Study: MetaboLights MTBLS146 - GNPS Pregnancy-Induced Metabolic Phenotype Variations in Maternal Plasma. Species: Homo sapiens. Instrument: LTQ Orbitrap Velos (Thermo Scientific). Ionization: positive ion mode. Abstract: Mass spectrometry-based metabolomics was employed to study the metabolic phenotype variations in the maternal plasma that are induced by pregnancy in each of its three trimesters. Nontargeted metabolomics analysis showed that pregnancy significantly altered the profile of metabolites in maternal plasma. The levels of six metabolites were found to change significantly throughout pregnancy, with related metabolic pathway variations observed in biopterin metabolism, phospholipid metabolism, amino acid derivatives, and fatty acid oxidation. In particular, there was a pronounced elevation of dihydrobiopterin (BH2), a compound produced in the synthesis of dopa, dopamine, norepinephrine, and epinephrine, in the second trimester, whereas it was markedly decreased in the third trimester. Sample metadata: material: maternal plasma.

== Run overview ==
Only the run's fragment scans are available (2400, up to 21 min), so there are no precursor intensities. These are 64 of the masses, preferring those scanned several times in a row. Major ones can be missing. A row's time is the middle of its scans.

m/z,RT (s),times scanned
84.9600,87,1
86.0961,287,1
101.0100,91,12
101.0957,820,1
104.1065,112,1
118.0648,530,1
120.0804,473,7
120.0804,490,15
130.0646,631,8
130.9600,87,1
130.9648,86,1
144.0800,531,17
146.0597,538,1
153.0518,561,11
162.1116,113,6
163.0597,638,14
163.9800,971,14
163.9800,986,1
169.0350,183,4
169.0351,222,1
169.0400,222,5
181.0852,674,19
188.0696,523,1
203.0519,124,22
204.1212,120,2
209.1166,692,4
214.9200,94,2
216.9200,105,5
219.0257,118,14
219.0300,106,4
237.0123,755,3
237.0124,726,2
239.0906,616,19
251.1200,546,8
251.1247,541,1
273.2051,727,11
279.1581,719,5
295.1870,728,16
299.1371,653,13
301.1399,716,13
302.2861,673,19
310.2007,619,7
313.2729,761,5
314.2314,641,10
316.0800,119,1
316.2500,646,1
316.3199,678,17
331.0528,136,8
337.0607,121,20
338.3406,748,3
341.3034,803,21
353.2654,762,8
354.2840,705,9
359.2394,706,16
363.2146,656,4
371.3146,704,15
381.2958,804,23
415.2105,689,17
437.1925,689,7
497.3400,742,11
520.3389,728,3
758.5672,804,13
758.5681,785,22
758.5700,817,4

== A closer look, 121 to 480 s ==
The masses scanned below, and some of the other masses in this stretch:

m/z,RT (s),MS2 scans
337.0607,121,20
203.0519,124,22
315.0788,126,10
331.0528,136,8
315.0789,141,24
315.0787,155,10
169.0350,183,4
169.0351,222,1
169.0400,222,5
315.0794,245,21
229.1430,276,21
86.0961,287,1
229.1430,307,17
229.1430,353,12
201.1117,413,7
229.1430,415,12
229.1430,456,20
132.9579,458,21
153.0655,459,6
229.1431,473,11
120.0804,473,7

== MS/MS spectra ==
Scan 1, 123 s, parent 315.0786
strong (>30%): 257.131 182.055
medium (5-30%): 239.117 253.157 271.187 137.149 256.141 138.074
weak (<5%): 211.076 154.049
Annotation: Ion formula probably C10H16N2NaO8+. A better scan would help confirm this. Some main peaks are unassigned, so the spectrum may be mixed.

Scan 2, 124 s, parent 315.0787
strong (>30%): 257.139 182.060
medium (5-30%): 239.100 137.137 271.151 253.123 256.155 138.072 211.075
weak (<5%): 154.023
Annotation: Ion formula probably C10H16N2NaO8+. A better scan would help confirm this. Some main peaks are unassigned, so the spectrum may be mixed.

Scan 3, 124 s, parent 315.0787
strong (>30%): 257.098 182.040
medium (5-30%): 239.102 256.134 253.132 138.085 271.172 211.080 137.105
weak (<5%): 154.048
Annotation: Ion formula probably C10H16N2NaO8+. A better scan would help confirm this. Some main peaks are unassigned, so the spectrum may be mixed.

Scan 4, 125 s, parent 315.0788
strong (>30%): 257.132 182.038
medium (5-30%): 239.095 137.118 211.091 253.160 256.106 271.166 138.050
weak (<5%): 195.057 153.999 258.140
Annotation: Ion formula probably C10H16N2NaO8+. A better scan would help confirm this. Some main peaks are unassigned, so the spectrum may be mixed.

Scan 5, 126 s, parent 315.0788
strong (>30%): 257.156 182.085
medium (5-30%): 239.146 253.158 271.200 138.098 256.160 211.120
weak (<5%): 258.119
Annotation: Ion formula probably C10H16N2NaO8+. A better scan would help confirm this. Some main peaks are unassigned, so the spectrum may be mixed.

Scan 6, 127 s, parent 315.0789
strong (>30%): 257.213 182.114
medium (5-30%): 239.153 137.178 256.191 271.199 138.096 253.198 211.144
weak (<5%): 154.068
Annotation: Ion formula probably C10H16N2NaO8+. A better scan would help confirm this. Some main peaks are unassigned, so the spectrum may be mixed.

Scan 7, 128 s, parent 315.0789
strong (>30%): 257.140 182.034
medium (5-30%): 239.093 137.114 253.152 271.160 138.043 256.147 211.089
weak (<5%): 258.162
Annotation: Ion formula probably C10H16N2NaO8+. A better scan would help confirm this. Some main peaks are unassigned, so the spectrum may be mixed.

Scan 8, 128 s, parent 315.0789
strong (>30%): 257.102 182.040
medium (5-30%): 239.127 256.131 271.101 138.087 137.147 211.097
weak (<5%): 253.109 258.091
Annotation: Ion formula probably C10H16N2NaO8+. A better scan would help confirm this. Some main peaks are unassigned, so the spectrum may be mixed.

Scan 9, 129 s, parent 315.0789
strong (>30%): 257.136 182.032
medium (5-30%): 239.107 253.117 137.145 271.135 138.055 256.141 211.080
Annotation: Ion formula probably C10H16N2NaO8+. A better scan would help confirm this. Some main peaks are unassigned, so the spectrum may be mixed.

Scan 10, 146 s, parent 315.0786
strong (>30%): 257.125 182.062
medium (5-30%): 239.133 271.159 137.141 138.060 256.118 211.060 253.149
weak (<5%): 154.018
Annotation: Ion formula probably C10H16N2NaO8+. A better scan would help confirm this. Some main peaks are unassigned, so the spectrum may be mixed.

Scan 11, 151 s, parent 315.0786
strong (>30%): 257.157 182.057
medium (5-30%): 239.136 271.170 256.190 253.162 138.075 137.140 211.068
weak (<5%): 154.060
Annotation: Ion formula probably C10H16N2NaO8+. A better scan would help confirm this. Some main peaks are unassigned, so the spectrum may be mixed.

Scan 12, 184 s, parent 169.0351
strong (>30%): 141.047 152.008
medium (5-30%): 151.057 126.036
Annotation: Ion formula probably C5H5N4O3+. A better scan would help confirm this. Some main peaks are unassigned, so the spectrum may be mixed.

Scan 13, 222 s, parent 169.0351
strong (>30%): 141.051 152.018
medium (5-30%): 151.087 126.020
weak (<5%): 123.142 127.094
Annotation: The ion is C5H5N4O3+. A better scan would help confirm this. Some main peaks are unassigned, so the spectrum may be mixed.

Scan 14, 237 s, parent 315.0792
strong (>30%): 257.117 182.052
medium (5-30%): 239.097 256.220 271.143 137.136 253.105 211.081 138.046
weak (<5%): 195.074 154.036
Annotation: The ion is C10H16N2NaO8+. A better scan would help confirm this. Some main peaks are unassigned, so the spectrum may be mixed.

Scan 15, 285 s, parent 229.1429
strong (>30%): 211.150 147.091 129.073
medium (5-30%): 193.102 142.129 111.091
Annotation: The ion is C12H21O4+. A better scan would help confirm this. Some main peaks are unassigned, so the spectrum may be mixed.

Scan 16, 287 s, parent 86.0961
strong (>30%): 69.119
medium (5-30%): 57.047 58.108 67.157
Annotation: Ion formula probably C5H12N+. A better scan would help confirm this. Some main peaks are unassigned, so the spectrum may be mixed.

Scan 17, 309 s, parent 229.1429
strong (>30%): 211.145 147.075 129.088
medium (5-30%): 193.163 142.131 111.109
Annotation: Ion formula probably C12H21O4+. A better scan would help confirm this. Some main peaks are unassigned, so the spectrum may be mixed.

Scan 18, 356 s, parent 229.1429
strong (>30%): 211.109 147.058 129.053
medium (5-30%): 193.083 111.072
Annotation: The ion is C12H21O4+. A better scan would help confirm this. Some main peaks are unassigned, so the spectrum may be mixed.

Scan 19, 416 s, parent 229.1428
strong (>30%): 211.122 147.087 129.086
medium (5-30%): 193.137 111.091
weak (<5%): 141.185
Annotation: Ion formula probably C12H21O4+. A better scan would help confirm this. Some main peaks are unassigned, so the spectrum may be mixed.

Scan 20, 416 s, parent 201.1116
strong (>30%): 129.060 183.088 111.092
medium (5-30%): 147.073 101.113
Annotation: Ion formula probably C10H17O4+. A better scan would help confirm this. Some main peaks are unassigned, so the spectrum may be mixed.

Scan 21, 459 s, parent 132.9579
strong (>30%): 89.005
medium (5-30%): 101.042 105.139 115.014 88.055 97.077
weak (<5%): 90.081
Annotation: Reads as inorganic or metal-containing ion. A better scan would help confirm this. (p = 0.67)

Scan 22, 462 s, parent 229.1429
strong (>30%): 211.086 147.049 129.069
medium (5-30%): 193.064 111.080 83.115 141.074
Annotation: Ion formula probably C12H21O4+. A better scan would help confirm this. Some main peaks are unassigned, so the spectrum may be mixed.

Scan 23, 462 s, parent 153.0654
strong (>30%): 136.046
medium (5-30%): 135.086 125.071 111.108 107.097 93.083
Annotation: Ion C7H9N2O2+, likely [M+H]+ of C7H8N2O2; structure open. Some main peaks are unassigned, so the spectrum may be mixed.

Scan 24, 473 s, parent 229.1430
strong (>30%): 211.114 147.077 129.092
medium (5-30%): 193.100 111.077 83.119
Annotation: Ion formula probably C12H21O4+. A better scan would help confirm this. Some main peaks are unassigned, so the spectrum may be mixed.

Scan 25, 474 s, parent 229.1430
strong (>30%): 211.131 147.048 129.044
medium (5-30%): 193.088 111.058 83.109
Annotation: The ion is C12H21O4+. A better scan would help confirm this. (p = 0.91).
Peak formulas, by exact mass:
- 211.131 = C12H19O3+ (H2O lost)

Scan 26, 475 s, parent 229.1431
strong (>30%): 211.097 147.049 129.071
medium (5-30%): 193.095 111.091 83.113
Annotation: The ion is C12H21O4+. A better scan would help confirm this. Some main peaks are unassigned, so the spectrum may be mixed.

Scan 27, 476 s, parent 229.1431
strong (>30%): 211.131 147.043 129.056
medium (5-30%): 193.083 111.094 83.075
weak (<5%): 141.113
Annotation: Ion formula probably C12H21O4+. A better scan would help confirm this. (p = 0.63).
Peak formulas, by exact mass:
- 211.131 = C12H19O3+ (H2O lost)

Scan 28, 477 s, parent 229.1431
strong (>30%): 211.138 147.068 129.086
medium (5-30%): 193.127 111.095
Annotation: Ion formula probably C12H21O4+. A better scan would help confirm this. Some main peaks are unassigned, so the spectrum may be mixed.

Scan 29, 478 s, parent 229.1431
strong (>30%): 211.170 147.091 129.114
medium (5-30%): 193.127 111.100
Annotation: Ion formula probably C12H21O4+. A better scan would help confirm this. Some main peaks are unassigned, so the spectrum may be mixed.

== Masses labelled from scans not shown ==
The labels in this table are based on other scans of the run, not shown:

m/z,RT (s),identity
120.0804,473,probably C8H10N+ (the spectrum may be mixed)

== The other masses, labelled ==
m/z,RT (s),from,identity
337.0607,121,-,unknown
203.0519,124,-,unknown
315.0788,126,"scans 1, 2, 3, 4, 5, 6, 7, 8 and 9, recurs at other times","tentatively C10H16N2NaO8+ (the spectrum may be mixed) (perhaps background, or a peak's tail)"
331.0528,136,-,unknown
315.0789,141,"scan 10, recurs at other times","tentatively C10H16N2NaO8+ (the spectrum may be mixed) (perhaps background, or a peak's tail)"
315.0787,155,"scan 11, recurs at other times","tentatively C10H16N2NaO8+ (the spectrum may be mixed) (perhaps background, or a peak's tail)"
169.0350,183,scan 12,tentatively C5H5N4O3+ (the spectrum may be mixed)
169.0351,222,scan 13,probably C5H5N4O3+ (the spectrum may be mixed)
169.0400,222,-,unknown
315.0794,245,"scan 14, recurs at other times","probably C10H16N2NaO8+ (the spectrum may be mixed) (perhaps background, or a peak's tail)"
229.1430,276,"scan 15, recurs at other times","probably C12H21O4+ (the spectrum may be mixed) (perhaps background, or a peak's tail)"
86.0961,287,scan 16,tentatively C5H12N+ (the spectrum may be mixed)
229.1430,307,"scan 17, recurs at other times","tentatively C12H21O4+ (the spectrum may be mixed) (perhaps background, or a peak's tail)"
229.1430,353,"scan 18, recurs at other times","probably C12H21O4+ (the spectrum may be mixed) (perhaps background, or a peak's tail)"
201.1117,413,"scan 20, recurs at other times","tentatively C10H17O4+ (the spectrum may be mixed) (perhaps background, or a peak's tail)"
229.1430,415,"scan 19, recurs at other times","tentatively C12H21O4+ (the spectrum may be mixed) (perhaps background, or a peak's tail)"
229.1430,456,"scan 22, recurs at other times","tentatively C12H21O4+ (the spectrum may be mixed) (perhaps background, or a peak's tail)"
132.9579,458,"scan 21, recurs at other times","probably an inorganic or metal-containing ion (perhaps background, or a peak's tail)"
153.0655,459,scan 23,probably C7H8N2O2 [M+H]+ (the spectrum may be mixed)
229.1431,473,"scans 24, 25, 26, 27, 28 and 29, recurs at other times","tentatively C12H21O4+ (the spectrum may be mixed) (perhaps background, or a peak's tail)"